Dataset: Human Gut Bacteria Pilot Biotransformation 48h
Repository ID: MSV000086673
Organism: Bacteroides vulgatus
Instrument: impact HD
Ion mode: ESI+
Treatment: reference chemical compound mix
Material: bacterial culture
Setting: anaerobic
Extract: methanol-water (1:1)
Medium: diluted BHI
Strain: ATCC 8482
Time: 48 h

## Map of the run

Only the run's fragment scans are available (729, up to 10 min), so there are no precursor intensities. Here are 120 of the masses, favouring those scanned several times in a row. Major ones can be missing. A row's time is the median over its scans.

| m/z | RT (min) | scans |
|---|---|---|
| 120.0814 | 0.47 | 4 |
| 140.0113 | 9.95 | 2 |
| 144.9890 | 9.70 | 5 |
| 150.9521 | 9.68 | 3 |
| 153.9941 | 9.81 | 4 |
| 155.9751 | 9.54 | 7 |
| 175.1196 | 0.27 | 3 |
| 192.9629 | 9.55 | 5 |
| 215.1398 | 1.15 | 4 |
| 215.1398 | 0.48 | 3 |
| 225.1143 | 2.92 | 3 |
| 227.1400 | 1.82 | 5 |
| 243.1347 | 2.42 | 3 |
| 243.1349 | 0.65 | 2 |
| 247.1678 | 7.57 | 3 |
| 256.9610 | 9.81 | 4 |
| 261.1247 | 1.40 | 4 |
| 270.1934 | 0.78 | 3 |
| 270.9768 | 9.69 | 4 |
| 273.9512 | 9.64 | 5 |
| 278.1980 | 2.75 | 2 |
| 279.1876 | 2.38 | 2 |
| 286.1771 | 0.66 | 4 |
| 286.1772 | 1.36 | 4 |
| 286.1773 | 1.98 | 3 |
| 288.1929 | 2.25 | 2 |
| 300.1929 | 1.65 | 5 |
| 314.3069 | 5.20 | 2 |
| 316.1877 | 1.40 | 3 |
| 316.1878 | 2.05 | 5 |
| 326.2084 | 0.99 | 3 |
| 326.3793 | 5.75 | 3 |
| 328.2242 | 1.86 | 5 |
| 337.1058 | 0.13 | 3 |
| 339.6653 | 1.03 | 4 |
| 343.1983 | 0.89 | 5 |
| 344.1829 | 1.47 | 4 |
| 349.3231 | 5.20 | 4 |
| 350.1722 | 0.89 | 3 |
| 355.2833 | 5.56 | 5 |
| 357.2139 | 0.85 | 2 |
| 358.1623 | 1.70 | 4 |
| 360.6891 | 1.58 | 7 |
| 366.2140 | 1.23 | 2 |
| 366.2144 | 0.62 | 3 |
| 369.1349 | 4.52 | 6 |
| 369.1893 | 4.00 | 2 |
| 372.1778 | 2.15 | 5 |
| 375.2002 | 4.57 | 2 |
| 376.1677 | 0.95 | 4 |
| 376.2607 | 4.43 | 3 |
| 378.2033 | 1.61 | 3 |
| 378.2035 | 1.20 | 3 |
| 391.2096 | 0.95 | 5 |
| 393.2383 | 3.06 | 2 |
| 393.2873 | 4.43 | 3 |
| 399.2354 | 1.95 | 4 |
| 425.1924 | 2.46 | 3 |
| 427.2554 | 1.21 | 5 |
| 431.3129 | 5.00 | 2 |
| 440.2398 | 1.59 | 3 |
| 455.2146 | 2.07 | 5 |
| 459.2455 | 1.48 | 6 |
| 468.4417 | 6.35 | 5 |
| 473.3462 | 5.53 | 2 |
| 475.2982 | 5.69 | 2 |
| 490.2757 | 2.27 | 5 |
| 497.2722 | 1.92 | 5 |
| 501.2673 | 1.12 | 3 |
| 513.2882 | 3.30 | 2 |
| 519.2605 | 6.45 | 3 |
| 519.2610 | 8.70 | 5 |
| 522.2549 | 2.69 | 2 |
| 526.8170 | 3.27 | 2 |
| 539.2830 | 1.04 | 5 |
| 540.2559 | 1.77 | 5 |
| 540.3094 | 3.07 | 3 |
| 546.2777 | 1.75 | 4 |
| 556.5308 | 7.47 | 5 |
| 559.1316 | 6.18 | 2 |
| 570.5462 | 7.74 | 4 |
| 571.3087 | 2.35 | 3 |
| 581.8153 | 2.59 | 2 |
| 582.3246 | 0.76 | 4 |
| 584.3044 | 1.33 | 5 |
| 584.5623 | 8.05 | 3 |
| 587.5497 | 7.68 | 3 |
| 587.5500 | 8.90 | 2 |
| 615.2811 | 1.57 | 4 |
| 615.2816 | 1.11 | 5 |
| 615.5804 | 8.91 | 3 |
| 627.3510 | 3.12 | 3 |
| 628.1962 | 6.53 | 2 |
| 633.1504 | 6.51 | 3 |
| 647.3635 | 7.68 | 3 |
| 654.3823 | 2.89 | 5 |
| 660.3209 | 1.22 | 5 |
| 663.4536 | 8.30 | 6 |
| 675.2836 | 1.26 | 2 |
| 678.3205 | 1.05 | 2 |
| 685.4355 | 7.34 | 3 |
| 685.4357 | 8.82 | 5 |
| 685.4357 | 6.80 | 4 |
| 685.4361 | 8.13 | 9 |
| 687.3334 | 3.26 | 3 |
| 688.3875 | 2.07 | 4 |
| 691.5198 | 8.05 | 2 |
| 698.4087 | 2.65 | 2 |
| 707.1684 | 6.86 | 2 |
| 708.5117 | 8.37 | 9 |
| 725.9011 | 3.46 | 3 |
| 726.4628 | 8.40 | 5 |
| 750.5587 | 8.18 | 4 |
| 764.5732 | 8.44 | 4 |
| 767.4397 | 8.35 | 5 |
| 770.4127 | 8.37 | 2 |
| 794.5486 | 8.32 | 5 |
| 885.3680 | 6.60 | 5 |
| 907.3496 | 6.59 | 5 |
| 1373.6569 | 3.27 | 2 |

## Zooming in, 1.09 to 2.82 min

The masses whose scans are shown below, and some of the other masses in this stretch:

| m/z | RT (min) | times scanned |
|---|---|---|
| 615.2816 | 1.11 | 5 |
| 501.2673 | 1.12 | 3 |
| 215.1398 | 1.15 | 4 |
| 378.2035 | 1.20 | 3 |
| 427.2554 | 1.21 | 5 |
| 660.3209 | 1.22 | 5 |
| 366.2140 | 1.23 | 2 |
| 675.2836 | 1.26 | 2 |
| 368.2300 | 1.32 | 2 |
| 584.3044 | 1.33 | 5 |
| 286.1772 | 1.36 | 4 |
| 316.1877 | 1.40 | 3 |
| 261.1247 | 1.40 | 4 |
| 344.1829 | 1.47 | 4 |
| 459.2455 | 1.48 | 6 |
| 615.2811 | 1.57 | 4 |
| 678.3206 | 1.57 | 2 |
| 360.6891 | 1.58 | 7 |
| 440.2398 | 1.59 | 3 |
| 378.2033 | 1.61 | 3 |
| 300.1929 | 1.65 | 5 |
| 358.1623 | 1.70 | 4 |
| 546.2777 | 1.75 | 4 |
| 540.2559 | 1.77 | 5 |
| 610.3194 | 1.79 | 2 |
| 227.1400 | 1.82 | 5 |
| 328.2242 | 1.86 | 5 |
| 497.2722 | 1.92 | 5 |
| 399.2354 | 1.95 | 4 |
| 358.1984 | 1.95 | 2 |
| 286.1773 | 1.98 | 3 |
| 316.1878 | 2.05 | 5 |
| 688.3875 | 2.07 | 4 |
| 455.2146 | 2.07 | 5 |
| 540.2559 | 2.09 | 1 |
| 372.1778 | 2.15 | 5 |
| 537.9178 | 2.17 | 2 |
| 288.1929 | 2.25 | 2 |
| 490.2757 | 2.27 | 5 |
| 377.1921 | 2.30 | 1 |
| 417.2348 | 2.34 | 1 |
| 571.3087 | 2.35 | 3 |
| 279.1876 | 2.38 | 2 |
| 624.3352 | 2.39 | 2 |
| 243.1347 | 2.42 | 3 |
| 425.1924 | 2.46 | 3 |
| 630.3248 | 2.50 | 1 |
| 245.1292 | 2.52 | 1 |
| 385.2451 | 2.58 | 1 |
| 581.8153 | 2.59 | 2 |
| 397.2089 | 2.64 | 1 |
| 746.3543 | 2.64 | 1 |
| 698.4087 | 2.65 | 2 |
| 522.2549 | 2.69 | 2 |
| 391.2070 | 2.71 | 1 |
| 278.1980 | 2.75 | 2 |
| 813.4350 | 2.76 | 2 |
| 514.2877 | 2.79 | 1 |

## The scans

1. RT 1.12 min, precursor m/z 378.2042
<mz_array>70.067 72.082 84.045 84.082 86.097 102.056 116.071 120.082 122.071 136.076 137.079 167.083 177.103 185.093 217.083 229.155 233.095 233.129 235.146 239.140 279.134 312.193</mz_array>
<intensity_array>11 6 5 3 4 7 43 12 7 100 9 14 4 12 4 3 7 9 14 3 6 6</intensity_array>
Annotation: Tentatively Tyr-Val-Pro, CC(C)C(NC(=O)C(N)Cc1ccc(O)cc1)C(=O)N1CCCC1C(=O)O or a related isomer (C19H27N3O5, [M+H]+). Class: Carboxylic acids and derivatives.
Assigned peaks: m/z 72.082 C4H10N+ | m/z 84.045 C4H6NO+ | m/z 86.097 C5H12N+ | m/z 102.056 C4H8NO2+ | m/z 116.071 C5H10NO2+ | m/z 120.082 C8H10N+ | m/z 136.076 C8H10NO+ | m/z 167.083 C8H11N2O2+ | m/z 185.093 C8H13N2O3+ loss of C11H15NO2 | m/z 217.083 C8H13N2O5+ loss of C11H15N | m/z 233.129 C13H17N2O2+ loss of C6H11NO3 | m/z 235.146 C13H19N2O2+ loss of C6H9NO3 | m/z 312.193 C15H26N3O4+ loss of C4H2O

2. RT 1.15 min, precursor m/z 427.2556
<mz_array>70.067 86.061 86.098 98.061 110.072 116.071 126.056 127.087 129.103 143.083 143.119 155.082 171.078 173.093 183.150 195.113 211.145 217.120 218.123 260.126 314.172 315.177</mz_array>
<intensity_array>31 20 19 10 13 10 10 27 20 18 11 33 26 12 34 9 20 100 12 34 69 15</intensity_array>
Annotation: Likely formula C20H34N4O6 ([M+H]+, ion C20H35N4O6+).
Assigned peaks: m/z 86.061 C4H8NO+ | m/z 86.098 C5H12N+ | m/z 98.061 C5H8NO+ | m/z 110.072 C5H8N3+ | m/z 116.071 C5H10NO2+ | m/z 126.056 C6H8NO2+ | m/z 127.087 C6H11N2O+ | m/z 129.103 C6H13N2O+ | m/z 143.083 C6H11N2O2+ | m/z 143.119 C7H15N2O+ | m/z 155.082 C7H11N2O2+ | m/z 171.078 C7H11N2O3+ | m/z 173.093 C7H13N2O3+ | m/z 183.150 C10H19N2O+ | m/z 195.113 C10H15N2O2+ | m/z 211.145 C11H19N2O2+ | m/z 217.120 C9H17N2O4+ | m/z 260.126 C10H18N3O5+ loss of C10H17NO | m/z 314.172 C14H24N3O5+ loss of C6H11NO
Structure candidates for C20H34N4O6 [M+H]+, most likely first: CCC(C)C(N)C(=O)N1CCCC1C(=O)N1CCCC1C(=O)NC(C(=O)O)C(C)O (in silico), p=0.09 | CC(C)CC(N)C(=O)N1CCCC1C(=O)N1CCCC1C(=O)NC(C(=O)O)C(C)O (in silico), p=0.07 | other, p=0.84

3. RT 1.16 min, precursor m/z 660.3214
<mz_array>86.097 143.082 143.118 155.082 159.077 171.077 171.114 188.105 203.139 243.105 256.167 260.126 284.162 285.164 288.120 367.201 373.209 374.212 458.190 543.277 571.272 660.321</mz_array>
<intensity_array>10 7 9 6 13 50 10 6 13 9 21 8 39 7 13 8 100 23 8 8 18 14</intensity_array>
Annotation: Ion formula probably C27H46N7O12+.
Assigned peaks: m/z 86.097 C5H12N+ | m/z 143.082 C6H11N2O2+ | m/z 143.118 C7H15N2O+ | m/z 155.082 C7H11N2O2+ | m/z 159.077 C6H11N2O3+ | m/z 171.077 C7H11N2O3+ | m/z 171.114 C8H15N2O2+ | m/z 188.105 C7H14N3O3+ | m/z 256.167 C12H22N3O3+ | m/z 260.126 C10H18N3O5+ | m/z 288.120 C11H18N3O6+ | m/z 458.190 C18H28N5O9+ | m/z 660.321 C27H46N7O12+ precursor

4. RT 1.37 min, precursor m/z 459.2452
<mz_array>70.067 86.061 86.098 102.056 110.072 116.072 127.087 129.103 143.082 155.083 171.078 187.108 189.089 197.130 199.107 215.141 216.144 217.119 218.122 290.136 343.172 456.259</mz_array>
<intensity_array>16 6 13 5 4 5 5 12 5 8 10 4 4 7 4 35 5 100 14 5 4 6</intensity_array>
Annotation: Likely formula C20H34N4O8 ([M+H]+, ion C20H35N4O8+). Class: Polypeptides.
Assigned peaks: m/z 70.067 C4H8N+ | m/z 86.061 C4H8NO+ | m/z 86.098 C5H12N+ | m/z 102.056 C4H8NO2+ | m/z 116.072 C5H10NO2+ | m/z 127.087 C6H11N2O+ | m/z 129.103 C6H13N2O+ | m/z 143.082 C6H11N2O2+ | m/z 155.083 C7H11N2O2+ | m/z 171.078 C7H11N2O3+ | m/z 189.089 C7H13N2O4+ | m/z 197.130 C10H17N2O2+ | m/z 215.141 C10H19N2O3+ | m/z 217.119 C9H17N2O4+ | m/z 290.136 C11H20N3O6+ loss of C9H15NO2
Structure candidates for C20H34N4O8 [M+H]+, most likely first: CCC(C)C(NC(=O)C(N)CCC(=O)O)C(=O)N1CCCC1C(=O)NC(C(=O)O)C(C)O (in silico), p=0.16 | CC(C)CC(NC(=O)C(N)CCC(=O)O)C(=O)N1CCCC1C(=O)NC(C(=O)O)C(C)O (in silico), p=0.04 | other, p=0.80

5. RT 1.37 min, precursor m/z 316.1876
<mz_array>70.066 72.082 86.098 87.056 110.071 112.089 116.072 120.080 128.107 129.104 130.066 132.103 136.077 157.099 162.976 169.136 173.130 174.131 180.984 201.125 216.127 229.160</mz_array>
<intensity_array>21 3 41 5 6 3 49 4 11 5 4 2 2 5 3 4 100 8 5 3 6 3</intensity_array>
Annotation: Likely formula C14H25N3O5 ([M+H]+, ion C14H26N3O5+). Class: Carboxylic acids and derivatives.
Assigned peaks: m/z 70.066 C4H8N+ | m/z 86.098 C5H12N+ | m/z 87.056 C3H7N2O+ | m/z 110.071 C5H8N3+ | m/z 116.072 C5H10NO2+ | m/z 128.107 C7H14NO+ loss of C7H12N2O4 | m/z 129.104 C6H13N2O+ loss of C8H13NO4 | m/z 173.130 C8H17N2O2+ loss of C6H9NO3
Structure candidates for C14H25N3O5 [M+H]+, most likely first: Ser-Ile-Pro, CCC(C)C(NC(=O)C(N)CO)C(=O)N1CCCC1C(=O)O, p=0.22 | Ser-Leu-Pro, CC(C)CC(NC(=O)C(N)CO)C(=O)N1CCCC1C(=O)O, p=0.17 | other, p=0.61

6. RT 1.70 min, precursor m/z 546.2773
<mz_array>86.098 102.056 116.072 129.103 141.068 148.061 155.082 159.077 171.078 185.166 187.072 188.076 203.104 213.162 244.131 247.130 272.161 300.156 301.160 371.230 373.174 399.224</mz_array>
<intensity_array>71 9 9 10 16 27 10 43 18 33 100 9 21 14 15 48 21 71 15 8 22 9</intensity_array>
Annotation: Likely formula C23H39N5O10 ([M+H]+, ion C23H40N5O10+).
Assigned peaks: m/z 86.098 C5H12N+ | m/z 102.056 C4H8NO2+ | m/z 116.072 C5H10NO2+ | m/z 129.103 C6H13N2O+ | m/z 141.068 C6H9N2O2+ | m/z 148.061 C5H10NO4+ | m/z 155.082 C7H11N2O2+ | m/z 159.077 C6H11N2O3+ | m/z 171.078 C7H11N2O3+ | m/z 185.166 C10H21N2O+ | m/z 187.072 C7H11N2O4+ | m/z 203.104 C8H15N2O4+ | m/z 213.162 C11H21N2O2+ | m/z 244.131 C10H18N3O4+ | m/z 247.130 C10H19N2O5+ | m/z 272.161 C12H22N3O4+ | m/z 300.156 C13H22N3O5+ | m/z 373.174 C15H25N4O7+ loss of C8H15NO3 | m/z 399.224 C17H35O10+ loss of C6H5N5

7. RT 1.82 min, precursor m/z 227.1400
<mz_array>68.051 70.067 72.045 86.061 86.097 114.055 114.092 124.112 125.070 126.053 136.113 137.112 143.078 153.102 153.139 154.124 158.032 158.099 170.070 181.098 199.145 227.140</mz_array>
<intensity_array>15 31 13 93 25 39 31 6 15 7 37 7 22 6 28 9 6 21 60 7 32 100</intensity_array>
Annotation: Tentative: cyclo(L-Leu-L-4-Hyp) (C11H18N2O3, [M+H]+), C1C(O)CC2C(=O)NC(CC(C)C)C(=O)N12, or a close isomer.
Assigned peaks: m/z 68.051 C4H6N+ loss of C7H13NO3 | m/z 72.045 C3H6NO+ loss of C8H13NO2 | m/z 86.061 C4H8NO+ loss of C7H11NO2 | m/z 86.097 C5H12N+ loss of C6H7NO3 | m/z 114.055 C5H8NO2+ loss of C6H11NO | m/z 114.092 C6H12NO+ loss of C5H7NO2 | m/z 124.112 C8H14N+ loss of C3H5NO3 | m/z 136.113 C9H14N+ loss of C2H5NO3 | m/z 153.139 C9H17N2+ loss of C2H2O3 | m/z 154.124 C9H16NO+ loss of C2H3NO2 | m/z 170.070 C7H10N2O3+• | m/z 199.145 C10H19N2O2+ loss of CO | m/z 227.140 C11H19N2O3+ precursor

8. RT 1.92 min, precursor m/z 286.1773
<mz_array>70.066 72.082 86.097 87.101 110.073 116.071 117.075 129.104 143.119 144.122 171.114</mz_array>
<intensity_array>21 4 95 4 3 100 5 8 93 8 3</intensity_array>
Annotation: Likely formula C13H23N3O4 ([M+H]+, ion C13H24N3O4+). Class: Carboxylic acids and derivatives.
Assigned peaks: m/z 70.066 C4H8N+ | m/z 86.097 C5H12N+ | m/z 116.071 C5H10NO2+ loss of C8H14N2O2 | m/z 129.104 C6H13N2O+ loss of C7H11NO3 | m/z 143.119 C7H15N2O+ loss of C6H9NO3
Structure candidates for C13H23N3O4 [M+H]+, most likely first: Gly-Ile-Pro, CCC(C)C(NC(=O)CN)C(=O)N1CCCC1C(=O)O, p=0.50 | Gly-Leu-Pro, CC(C)CC(NC(=O)CN)C(=O)N1CCCC1C(=O)O, p=0.07 | other, p=0.43

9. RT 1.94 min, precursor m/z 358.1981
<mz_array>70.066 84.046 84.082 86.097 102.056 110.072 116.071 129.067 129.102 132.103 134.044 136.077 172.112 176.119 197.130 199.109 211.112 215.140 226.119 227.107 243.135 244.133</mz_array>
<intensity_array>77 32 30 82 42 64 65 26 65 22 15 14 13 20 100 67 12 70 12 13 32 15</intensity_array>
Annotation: Likely formula C16H27N3O6 ([M+H]+, ion C16H28N3O6+). Class: Carboxylic acids and derivatives.
Assigned peaks: m/z 70.066 C4H8N+ | m/z 84.046 C4H6NO+ | m/z 84.082 C5H10N+ | m/z 86.097 C5H12N+ | m/z 102.056 C4H8NO2+ | m/z 110.072 C5H8N3+ | m/z 116.071 C5H10NO2+ | m/z 129.067 C5H9N2O2+ | m/z 129.102 C6H13N2O+ | m/z 132.103 C6H14NO2+ | m/z 136.077 C8H10NO+ | m/z 172.112 C12H14N+ | m/z 176.119 C10H14N3+ loss of C6H14O6 | m/z 197.130 C10H17N2O2+ loss of C6H11NO4 | m/z 199.109 C9H15N2O3+ loss of C7H13NO3 | m/z 211.112 C15H15O+ | m/z 215.140 C10H19N2O3+ loss of C6H9NO3 | m/z 227.107 C13H13N3O+• | m/z 243.135 C11H19N2O4+ loss of C5H9NO2
Structure candidates for C16H27N3O6 [M+H]+, most likely first: Glu-Leu-Pro, CC(C)CC(NC(=O)C(N)CCC(=O)O)C(=O)N1CCCC1C(=O)O, p=0.09 | Ile-Glu-Pro, CCC(C)C(N)C(=O)NC(CCC(=O)O)C(=O)N1CCCC1C(=O)O, p=0.05 | Leu-Glu-Pro, CC(C)CC(N)C(=O)NC(CCC(=O)O)C(=O)N1CCCC1C(=O)O, p=0.04 | Glu-Ile-Pro, CCC(C)C(NC(=O)C(N)CCC(=O)O)C(=O)N1CCCC1C(=O)O, p=0.03 | other, p=0.79

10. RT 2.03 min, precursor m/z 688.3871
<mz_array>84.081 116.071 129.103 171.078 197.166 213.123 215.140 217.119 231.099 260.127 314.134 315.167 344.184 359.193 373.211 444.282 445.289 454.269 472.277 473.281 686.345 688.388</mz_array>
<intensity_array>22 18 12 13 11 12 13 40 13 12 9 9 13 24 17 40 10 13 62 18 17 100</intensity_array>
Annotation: Fragments with one fitting formula: 129.103 C6H13N2O+, 116.071 C5H10NO2+, 84.081 C5H10N+. Commonly read as 84.081 (lysine or pipecolate immonium), though other structures fit. Formula: undetermined. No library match.

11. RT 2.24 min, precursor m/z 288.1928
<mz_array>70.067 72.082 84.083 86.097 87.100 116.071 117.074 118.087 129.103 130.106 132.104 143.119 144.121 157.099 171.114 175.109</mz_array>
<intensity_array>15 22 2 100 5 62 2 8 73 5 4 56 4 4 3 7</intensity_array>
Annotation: Likely formula C13H25N3O4 ([M+H]+, ion C13H26N3O4+). Class: Polypeptides.
Assigned peaks: m/z 70.067 C4H8N+ | m/z 72.082 C4H10N+ | m/z 86.097 C5H12N+ | m/z 116.071 C5H10NO2+ loss of C8H16N2O2 | m/z 118.087 C5H12NO2+ loss of C8H14N2O2 | m/z 129.103 C6H13N2O+ loss of C7H13NO3 | m/z 143.119 C7H15N2O+ loss of C6H11NO3 | m/z 175.109 C7H15N2O3+ loss of C6H11NO
Structure candidates for C13H25N3O4 [M+H]+, most likely first: Leu-Gly-Val, CC(C)CC(N)C(=O)NCC(=O)NC(C(=O)O)C(C)C, p=0.27 | Ile-Gly-Val, CCC(C)C(N)C(=O)NCC(=O)NC(C(=O)O)C(C)C, p=0.17 | other, p=0.56

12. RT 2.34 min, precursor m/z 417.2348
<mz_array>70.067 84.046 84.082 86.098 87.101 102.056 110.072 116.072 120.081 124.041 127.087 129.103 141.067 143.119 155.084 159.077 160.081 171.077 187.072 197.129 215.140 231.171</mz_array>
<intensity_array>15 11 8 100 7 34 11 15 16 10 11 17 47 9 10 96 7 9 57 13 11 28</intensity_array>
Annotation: Fragments with one fitting formula: 171.077 C7H11N2O3+, 159.077 C6H11N2O3+, 143.119 C7H15N2O+, 141.067 C6H9N2O2+, 129.103 C6H13N2O+, 127.087 C6H11N2O+, 120.081 C8H10N+, 116.072 C5H10NO2+, 102.056 C4H8NO2+, 86.098 C5H12N+. Commonly read as 120.081 (phenylalanine immonium), 86.098 (leucine or isoleucine immonium), though other structures fit. Formula: undetermined. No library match.

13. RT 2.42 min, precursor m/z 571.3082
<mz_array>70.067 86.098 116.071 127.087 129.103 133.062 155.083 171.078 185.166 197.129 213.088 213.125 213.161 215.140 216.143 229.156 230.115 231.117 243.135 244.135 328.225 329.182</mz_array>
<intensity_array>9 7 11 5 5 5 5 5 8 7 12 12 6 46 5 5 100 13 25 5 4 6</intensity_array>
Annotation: Likely formula C25H42N6O9 ([M+H]+, ion C25H43N6O9+). Class: Polypeptides.
Assigned peaks: m/z 70.067 C4H8N+ | m/z 86.098 C5H12N+ | m/z 116.071 C5H10NO2+ | m/z 127.087 C6H11N2O+ | m/z 129.103 C6H13N2O+ | m/z 133.062 C4H9N2O3+ | m/z 155.083 C7H11N2O2+ | m/z 171.078 C7H11N2O3+ | m/z 185.166 C10H21N2O+ | m/z 197.129 C10H17N2O2+ | m/z 213.088 C9H13N2O4+ | m/z 213.125 C10H17N2O3+ | m/z 213.161 C11H21N2O2+ | m/z 215.140 C10H19N2O3+ | m/z 229.156 C11H21N2O3+ | m/z 230.115 C9H16N3O4+ | m/z 243.135 C11H19N2O4+ | m/z 244.135 C15H18NO2+ | m/z 329.182 C13H29O9+
Structure candidates for C25H42N6O9 [M+H]+, most likely first: CCC(C)C(NC(=O)C(N)CCC(=O)O)C(=O)NC(C(=O)N1CCCC1C(=O)NC(CC(N)=O)C(=O)O)C(C)C, p=0.49 | other, p=0.51

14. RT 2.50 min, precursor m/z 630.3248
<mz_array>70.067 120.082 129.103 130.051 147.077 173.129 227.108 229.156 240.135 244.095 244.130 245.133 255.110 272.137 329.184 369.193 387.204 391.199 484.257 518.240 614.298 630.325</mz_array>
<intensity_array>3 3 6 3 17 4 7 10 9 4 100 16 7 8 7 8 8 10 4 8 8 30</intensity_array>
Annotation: Likely formula C30H43N7O8 ([M+H]+, ion C30H44N7O8+). Class: Polypeptides.
Assigned peaks: m/z 129.103 C6H13N2O+ | m/z 147.077 C5H11N2O3+ | m/z 173.129 C8H17N2O2+ | m/z 227.108 C15H15O2+ | m/z 229.156 C11H21N2O3+ | m/z 240.135 C11H18N3O3+ | m/z 244.130 C10H18N3O4+ | m/z 329.184 C14H25N4O5+ | m/z 484.257 C25H34N5O5+ loss of C5H10N2O3 | m/z 518.240 C23H32N7O7+ loss of C7H12O | m/z 614.298 C29H40N7O8+ loss of CH4 | m/z 630.325 C30H44N7O8+ precursor
Structure candidates for C30H43N7O8 [M+H]+, most likely first: NCCCCC(NC(=O)C1CCC(=O)N1)C(=O)NC(Cc1ccccc1)C(=O)N1CCCC1C(=O)NC(CCC(N)=O)C(=O)O (in silico), p=0.23 | other, p=0.77

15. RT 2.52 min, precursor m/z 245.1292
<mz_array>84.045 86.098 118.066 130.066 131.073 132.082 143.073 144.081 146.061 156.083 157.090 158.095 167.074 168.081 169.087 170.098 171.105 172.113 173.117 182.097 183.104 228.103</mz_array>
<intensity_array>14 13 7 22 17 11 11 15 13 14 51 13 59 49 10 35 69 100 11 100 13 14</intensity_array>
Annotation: Ion formula C14H17N2O2+; adduct and structure open.
Assigned peaks: m/z 84.045 C4H6NO+ loss of C10H11NO | m/z 118.066 C8H8N+ loss of C6H9NO2 | m/z 130.066 C9H8N+ loss of C5H9NO2 | m/z 131.073 C9H9N+• | m/z 132.082 C9H10N+ loss of C5H7NO2 | m/z 143.073 C10H9N+• | m/z 144.081 C10H10N+ loss of C4H7NO2 | m/z 146.061 C9H8NO+ loss of C5H9NO | m/z 157.090 C11H11N+• | m/z 167.074 C12H9N+• | m/z 168.081 C12H10N+ loss of C2H7NO2 | m/z 170.098 C12H12N+ loss of C2H5NO2 | m/z 171.105 C12H13N+• | m/z 172.113 C12H14N+ loss of C2H3NO2 | m/z 182.097 C13H12N+ loss of CH5NO2 | m/z 228.103 C14H14NO2+ loss of NH3

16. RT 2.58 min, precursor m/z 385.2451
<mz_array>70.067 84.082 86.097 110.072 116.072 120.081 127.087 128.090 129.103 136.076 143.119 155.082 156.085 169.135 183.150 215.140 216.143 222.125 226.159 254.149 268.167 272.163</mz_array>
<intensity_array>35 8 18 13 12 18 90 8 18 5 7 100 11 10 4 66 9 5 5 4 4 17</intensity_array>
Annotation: Likely formula C18H32N4O5 ([M+H]+, ion C18H33N4O5+). Class: Polypeptides.
Assigned peaks: m/z 84.082 C5H10N+ | m/z 86.097 C5H12N+ | m/z 110.072 C5H8N3+ | m/z 116.072 C5H10NO2+ | m/z 120.081 C8H10N+ | m/z 127.087 C6H11N2O+ | m/z 129.103 C6H13N2O+ | m/z 136.076 C8H10NO+ | m/z 143.119 C7H15N2O+ | m/z 155.082 C7H11N2O2+ | m/z 169.135 C9H17N2O+ | m/z 183.150 C10H19N2O+ | m/z 215.140 C10H19N2O3+ loss of C8H14N2O2 | m/z 222.125 C11H16N3O2+ loss of C7H17NO3 | m/z 268.167 C13H22N3O3+ loss of C5H11NO2
Structure candidates for C18H32N4O5 [M+H]+, most likely first: CC(C)CC(N)C(=O)NCC(=O)N1CCCC1C(=O)NC(C(=O)O)C(C)C (in silico), p=0.09 | CCC(C)C(N)C(=O)NCC(=O)N1CCCC1C(=O)NC(C(=O)O)C(C)C (in silico), p=0.06 | other, p=0.85

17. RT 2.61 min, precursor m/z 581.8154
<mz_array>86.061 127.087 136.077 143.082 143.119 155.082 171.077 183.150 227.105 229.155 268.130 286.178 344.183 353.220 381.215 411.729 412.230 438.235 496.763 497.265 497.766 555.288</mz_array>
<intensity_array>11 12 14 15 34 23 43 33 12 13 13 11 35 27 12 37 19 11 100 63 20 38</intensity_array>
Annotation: Fragments with one fitting formula: 171.077 C7H11N2O3+, 155.082 C7H11N2O2+, 143.119 C7H15N2O+, 143.082 C6H11N2O2+, 136.077 C8H10NO+, 127.087 C6H11N2O+. Formula: undetermined. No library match.

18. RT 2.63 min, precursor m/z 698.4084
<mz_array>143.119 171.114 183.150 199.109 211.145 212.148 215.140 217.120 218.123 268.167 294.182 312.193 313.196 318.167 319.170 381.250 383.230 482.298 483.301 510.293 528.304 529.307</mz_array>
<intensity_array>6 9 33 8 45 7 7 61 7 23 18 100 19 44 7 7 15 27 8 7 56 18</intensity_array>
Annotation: Likely formula C32H55N7O10 ([M+H]+, ion C32H56N7O10+). Class: Polypeptides.
Assigned peaks: m/z 143.119 C7H15N2O+ | m/z 171.114 C8H15N2O2+ | m/z 183.150 C10H19N2O+ | m/z 199.109 C9H15N2O3+ | m/z 211.145 C11H19N2O2+ | m/z 215.140 C10H19N2O3+ | m/z 217.120 C9H17N2O4+ | m/z 268.167 C13H22N3O3+ | m/z 294.182 C15H24N3O3+ | m/z 312.193 C15H26N3O4+ | m/z 318.167 C13H24N3O6+

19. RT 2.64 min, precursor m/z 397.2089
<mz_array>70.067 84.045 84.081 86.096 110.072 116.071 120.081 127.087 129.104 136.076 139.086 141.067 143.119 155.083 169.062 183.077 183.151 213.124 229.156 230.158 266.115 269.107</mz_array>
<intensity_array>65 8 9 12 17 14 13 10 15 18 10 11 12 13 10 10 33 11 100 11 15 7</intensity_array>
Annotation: Likely formula C18H28N4O6 ([M+H]+, ion C18H29N4O6+). Class: Polypeptides.
Assigned peaks: m/z 84.045 C4H6NO+ | m/z 84.081 C5H10N+ | m/z 86.096 C5H12N+ | m/z 110.072 C5H8N3+ | m/z 116.071 C5H10NO2+ | m/z 120.081 C8H10N+ | m/z 127.087 C6H11N2O+ | m/z 129.104 C6H13N2O+ | m/z 136.076 C8H10NO+ | m/z 141.067 C6H9N2O2+ | m/z 143.119 C7H15N2O+ | m/z 155.083 C7H11N2O2+ | m/z 169.062 C7H9N2O3+ | m/z 183.077 C8H11N2O3+ | m/z 183.151 C10H19N2O+ | m/z 213.124 C10H17N2O3+ loss of C8H12N2O3 | m/z 229.156 C11H21N2O3+ loss of C7H8N2O3 | m/z 266.115 C12H16N3O4+ loss of C6H13NO2
Structure candidates for C18H28N4O6 [M+H]+, most likely first: CCC(C)C(NC(=O)C1CCCN1C(=O)CNC(=O)C1CCC(=O)N1)C(=O)O (in silico), p=0.11 | CC(C)CC(NC(=O)C1CCCN1C(=O)CNC(=O)C1CCC(=O)N1)C(=O)O (in silico), p=0.04 | other, p=0.85

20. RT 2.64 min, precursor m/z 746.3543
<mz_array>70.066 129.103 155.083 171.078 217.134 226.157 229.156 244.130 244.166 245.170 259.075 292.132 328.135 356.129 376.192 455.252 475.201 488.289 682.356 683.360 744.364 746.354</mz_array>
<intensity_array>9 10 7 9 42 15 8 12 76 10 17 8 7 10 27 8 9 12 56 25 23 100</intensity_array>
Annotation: Fragments with one fitting formula: 171.078 C7H11N2O3+, 155.083 C7H11N2O2+, 70.066 C4H8N+. Formula: undetermined. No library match.

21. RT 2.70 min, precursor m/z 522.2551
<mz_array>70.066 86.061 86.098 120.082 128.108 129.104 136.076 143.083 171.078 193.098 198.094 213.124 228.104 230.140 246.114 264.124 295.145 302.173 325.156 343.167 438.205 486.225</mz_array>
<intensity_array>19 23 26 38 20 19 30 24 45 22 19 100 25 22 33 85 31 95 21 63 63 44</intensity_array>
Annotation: Ion formula probably C24H36N5O8+.
Assigned peaks: m/z 70.066 C4H8N+ | m/z 86.061 C4H8NO+ | m/z 86.098 C5H12N+ | m/z 120.082 C8H10N+ | m/z 128.108 C7H14NO+ | m/z 129.104 C6H13N2O+ | m/z 136.076 C8H10NO+ | m/z 143.083 C6H11N2O2+ | m/z 171.078 C7H11N2O3+ | m/z 193.098 C10H13N2O2+ | m/z 198.094 C13H12NO+ | m/z 213.124 C10H17N2O3+ | m/z 228.104 C14H14NO2+ | m/z 230.140 C11H20NO4+ | m/z 246.114 C14H16NO3+ | m/z 264.124 C14H18NO4+ | m/z 295.145 C18H19N2O2+ | m/z 302.173 C13H24N3O5+ | m/z 325.156 C19H21N2O3+ loss of C5H15N3O5 | m/z 343.167 C19H23N2O4+ loss of C5H13N3O4

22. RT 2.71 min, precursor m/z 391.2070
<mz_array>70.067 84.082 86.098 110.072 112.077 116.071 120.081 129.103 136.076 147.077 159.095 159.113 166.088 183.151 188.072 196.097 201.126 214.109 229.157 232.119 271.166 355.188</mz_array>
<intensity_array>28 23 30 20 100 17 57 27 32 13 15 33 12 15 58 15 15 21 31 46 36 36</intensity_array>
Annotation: Fragments with one fitting formula: 166.088 C9H12NO2+, 147.077 C5H11N2O3+, 120.081 C8H10N+, 116.071 C5H10NO2+, 112.077 C6H10NO+, 110.072 C5H8N3+, 86.098 C5H12N+, 84.082 C5H10N+. Commonly read as 120.081 (phenylalanine immonium), 110.072 (histidine immonium), 86.098 (leucine or isoleucine immonium), though other structures fit. Formula: undetermined. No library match.

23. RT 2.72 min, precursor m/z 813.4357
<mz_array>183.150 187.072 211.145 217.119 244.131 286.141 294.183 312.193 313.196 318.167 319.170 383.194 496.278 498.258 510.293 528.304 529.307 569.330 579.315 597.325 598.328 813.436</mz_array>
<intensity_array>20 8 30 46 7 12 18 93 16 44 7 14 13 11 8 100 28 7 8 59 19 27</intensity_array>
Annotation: Likely formula C36H60N8O13 ([M+H]+, ion C36H61N8O13+).
Assigned peaks: m/z 183.150 C10H19N2O+ | m/z 187.072 C7H11N2O4+ | m/z 211.145 C11H19N2O2+ | m/z 217.119 C9H17N2O4+ | m/z 244.131 C10H18N3O4+ | m/z 286.141 C12H20N3O5+ | m/z 294.183 C15H24N3O3+ | m/z 312.193 C15H26N3O4+ | m/z 318.167 C13H24N3O6+ | m/z 813.436 C36H61N8O13+ precursor

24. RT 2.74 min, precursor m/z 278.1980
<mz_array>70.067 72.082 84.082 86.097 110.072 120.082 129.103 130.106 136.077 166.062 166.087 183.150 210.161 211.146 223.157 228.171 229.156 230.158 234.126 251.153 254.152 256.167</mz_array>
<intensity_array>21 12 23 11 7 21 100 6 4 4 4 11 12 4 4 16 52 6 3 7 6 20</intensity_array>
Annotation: Fragments with one fitting formula: 129.103 C6H13N2O+, 110.072 C5H8N3+, 86.097 C5H12N+. Formula: undetermined. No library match.

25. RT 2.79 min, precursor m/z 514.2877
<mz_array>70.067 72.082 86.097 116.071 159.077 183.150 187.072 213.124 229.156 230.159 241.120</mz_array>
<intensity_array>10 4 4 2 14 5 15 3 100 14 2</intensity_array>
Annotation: Ion formula C23H40N5O8+; adduct and structure open.
Assigned peaks: m/z 72.082 C4H10N+ | m/z 159.077 C6H11N2O3+ | m/z 183.150 C10H19N2O+ | m/z 187.072 C7H11N2O4+ | m/z 229.156 C11H21N2O3+

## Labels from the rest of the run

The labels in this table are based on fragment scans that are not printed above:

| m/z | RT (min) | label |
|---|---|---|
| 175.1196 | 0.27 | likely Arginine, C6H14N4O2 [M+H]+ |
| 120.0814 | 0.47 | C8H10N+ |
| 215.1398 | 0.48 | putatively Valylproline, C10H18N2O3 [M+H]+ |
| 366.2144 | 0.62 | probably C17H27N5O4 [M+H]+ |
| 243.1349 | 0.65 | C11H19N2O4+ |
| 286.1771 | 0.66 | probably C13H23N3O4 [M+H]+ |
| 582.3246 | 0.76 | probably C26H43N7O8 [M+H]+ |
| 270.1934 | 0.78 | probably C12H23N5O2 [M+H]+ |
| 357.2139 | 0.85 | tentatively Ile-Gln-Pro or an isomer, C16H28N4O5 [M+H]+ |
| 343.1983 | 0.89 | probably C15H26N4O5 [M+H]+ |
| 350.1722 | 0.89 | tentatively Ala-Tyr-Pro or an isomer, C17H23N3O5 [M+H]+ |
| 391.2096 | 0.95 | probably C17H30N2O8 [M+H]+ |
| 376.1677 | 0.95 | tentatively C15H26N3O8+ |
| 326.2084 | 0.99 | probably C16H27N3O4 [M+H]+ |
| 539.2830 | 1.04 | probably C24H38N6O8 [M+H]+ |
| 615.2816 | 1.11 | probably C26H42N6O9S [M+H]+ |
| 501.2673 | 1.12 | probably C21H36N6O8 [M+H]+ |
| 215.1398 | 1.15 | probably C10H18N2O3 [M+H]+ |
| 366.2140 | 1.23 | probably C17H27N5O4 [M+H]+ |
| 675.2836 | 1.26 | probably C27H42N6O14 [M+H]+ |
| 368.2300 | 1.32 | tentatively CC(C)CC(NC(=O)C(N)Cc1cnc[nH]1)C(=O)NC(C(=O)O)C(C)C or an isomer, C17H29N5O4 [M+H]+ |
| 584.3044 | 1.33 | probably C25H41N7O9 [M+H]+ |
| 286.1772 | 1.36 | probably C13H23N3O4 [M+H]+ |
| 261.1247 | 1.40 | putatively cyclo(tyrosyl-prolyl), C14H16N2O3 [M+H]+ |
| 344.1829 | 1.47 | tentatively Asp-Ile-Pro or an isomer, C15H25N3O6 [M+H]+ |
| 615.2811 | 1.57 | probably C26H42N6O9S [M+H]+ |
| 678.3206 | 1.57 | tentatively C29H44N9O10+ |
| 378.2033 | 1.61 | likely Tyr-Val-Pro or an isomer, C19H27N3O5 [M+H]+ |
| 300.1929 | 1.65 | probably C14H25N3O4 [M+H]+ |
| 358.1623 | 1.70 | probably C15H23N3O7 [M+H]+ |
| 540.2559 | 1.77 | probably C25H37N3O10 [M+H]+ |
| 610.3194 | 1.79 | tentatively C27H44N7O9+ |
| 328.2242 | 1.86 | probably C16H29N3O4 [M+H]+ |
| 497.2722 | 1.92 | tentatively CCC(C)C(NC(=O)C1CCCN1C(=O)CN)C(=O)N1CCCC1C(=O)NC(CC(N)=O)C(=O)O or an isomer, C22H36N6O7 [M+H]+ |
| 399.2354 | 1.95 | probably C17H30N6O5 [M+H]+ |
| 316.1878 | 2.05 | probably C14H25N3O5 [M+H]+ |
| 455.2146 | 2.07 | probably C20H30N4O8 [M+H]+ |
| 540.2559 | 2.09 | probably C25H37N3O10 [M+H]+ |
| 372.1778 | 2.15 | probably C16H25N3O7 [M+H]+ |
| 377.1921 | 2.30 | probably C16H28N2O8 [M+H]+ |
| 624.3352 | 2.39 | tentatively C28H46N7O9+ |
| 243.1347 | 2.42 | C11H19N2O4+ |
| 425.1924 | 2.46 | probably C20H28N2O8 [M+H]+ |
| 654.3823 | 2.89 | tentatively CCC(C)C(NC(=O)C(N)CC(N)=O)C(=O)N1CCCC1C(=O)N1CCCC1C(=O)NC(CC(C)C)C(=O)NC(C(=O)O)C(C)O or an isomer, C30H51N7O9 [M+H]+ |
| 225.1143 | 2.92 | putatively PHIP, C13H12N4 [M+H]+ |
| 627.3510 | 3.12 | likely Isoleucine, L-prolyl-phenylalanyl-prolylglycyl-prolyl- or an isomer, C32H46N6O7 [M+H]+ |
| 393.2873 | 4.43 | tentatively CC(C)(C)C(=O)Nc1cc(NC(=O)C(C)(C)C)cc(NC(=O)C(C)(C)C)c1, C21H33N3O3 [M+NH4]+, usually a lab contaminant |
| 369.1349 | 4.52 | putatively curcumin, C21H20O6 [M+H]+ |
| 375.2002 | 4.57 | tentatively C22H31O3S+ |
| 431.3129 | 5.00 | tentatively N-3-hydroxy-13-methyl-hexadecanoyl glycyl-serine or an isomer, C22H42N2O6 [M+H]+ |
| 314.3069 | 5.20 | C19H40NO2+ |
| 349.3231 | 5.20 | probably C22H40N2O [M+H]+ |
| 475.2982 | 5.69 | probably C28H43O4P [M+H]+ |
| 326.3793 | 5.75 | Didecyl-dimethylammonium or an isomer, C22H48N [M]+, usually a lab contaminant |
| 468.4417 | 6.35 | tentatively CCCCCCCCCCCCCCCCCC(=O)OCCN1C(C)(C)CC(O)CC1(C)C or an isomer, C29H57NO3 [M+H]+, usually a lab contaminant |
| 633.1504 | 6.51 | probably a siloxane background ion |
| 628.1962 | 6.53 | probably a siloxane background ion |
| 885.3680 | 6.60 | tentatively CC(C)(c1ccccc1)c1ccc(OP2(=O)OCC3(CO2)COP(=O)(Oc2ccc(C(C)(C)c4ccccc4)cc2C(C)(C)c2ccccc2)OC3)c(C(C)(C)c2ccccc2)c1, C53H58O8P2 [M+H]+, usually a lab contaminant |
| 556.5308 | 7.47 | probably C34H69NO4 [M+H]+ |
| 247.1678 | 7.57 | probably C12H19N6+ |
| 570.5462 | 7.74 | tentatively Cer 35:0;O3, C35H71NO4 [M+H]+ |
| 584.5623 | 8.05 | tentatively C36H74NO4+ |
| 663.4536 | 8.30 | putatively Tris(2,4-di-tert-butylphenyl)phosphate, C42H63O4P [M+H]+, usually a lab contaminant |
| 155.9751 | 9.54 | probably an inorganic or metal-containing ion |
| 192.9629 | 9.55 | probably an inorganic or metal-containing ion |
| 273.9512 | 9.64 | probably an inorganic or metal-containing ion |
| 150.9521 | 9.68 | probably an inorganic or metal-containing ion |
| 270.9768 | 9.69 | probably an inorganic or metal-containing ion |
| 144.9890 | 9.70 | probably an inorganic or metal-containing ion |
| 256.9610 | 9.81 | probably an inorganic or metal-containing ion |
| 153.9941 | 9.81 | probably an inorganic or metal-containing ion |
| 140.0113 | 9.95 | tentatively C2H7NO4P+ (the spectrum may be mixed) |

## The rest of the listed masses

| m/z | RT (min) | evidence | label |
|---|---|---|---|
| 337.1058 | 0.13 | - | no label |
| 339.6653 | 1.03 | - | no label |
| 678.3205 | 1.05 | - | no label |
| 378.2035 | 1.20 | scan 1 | tentatively Tyr-Val-Pro or an isomer, C19H27N3O5 [M+H]+ |
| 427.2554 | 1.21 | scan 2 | probably C20H34N4O6 [M+H]+ |
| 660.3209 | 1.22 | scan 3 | tentatively C27H46N7O12+ |
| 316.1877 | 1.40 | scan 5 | probably C14H25N3O5 [M+H]+ |
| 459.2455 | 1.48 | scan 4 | probably C20H34N4O8 [M+H]+ |
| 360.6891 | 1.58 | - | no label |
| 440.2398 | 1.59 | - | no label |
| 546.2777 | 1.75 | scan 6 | probably C23H39N5O10 [M+H]+ |
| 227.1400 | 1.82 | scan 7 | tentatively cyclo(L-Leu-L-4-Hyp) or an isomer, C11H18N2O3 [M+H]+ |
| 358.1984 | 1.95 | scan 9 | probably C16H27N3O6 [M+H]+ |
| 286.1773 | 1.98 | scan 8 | probably C13H23N3O4 [M+H]+ |
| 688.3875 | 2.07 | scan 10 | no label |
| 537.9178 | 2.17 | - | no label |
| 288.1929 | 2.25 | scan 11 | probably C13H25N3O4 [M+H]+ |
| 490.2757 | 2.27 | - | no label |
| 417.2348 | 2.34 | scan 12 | no label |
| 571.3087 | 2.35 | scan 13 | probably C25H42N6O9 [M+H]+ |
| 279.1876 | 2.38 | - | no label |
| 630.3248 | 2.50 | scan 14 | probably C30H43N7O8 [M+H]+ |
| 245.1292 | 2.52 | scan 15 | C14H17N2O2+ |
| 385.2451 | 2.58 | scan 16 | probably C18H32N4O5 [M+H]+ |
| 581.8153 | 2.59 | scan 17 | no label |
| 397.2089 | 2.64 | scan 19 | probably C18H28N4O6 [M+H]+ |
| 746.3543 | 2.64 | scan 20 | no label |
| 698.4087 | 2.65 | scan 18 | probably C32H55N7O10 [M+H]+ |
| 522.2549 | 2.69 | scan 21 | tentatively C24H36N5O8+ |
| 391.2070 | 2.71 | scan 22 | no label |
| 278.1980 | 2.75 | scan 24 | no label |
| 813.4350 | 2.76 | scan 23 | probably C36H60N8O13 [M+H]+ |
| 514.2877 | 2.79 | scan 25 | C23H40N5O8+ |
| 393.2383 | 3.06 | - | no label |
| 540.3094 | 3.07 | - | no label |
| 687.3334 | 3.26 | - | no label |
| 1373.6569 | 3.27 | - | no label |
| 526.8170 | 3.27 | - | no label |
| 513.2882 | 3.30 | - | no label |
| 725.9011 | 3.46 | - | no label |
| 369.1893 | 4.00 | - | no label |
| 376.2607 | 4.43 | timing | probably [M+H]+ of the molecule that gives 393.2873 (C21H33N3O3), usually a lab contaminant |
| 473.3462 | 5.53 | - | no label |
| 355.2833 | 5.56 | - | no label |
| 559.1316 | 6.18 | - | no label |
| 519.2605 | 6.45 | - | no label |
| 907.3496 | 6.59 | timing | probably [M+Na]+ of the molecule that gives 885.3680 (C53H58O8P2), usually a lab contaminant |
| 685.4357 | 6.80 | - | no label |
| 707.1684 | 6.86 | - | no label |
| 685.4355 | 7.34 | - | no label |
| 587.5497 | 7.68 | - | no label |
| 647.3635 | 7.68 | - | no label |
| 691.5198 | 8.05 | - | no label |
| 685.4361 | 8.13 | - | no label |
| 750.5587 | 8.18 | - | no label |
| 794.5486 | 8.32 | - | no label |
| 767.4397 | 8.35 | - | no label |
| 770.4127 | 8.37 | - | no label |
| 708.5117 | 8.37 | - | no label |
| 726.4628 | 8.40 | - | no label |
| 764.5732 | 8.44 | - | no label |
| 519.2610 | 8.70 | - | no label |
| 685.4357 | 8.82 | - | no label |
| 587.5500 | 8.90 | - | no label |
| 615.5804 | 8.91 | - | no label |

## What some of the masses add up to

- At 4.43 min, 2 masses probably come from one molecule, tentatively CC(C)(C)C(=O)Nc1cc(NC(=O)C(C)(C)C)cc(NC(=O)C(C)(C)C)c1 (C21H33N3O3), usually a lab contaminant: 393.2873 [M+NH4]+ and 376.2607 [M+H]+.
- At 6.60 min, 2 masses probably come from one molecule, tentatively CC(C)(c1ccccc1)c1ccc(OP2(=O)OCC3(CO2)COP(=O)(Oc2ccc(C(C)(C)c4ccccc4)cc2C(C)(C)c2ccccc2)OC3)c(C(C)(C)c2ccccc2)c1 (C53H58O8P2), usually a lab contaminant: 885.3680 [M+H]+ and 907.3496 [M+Na]+.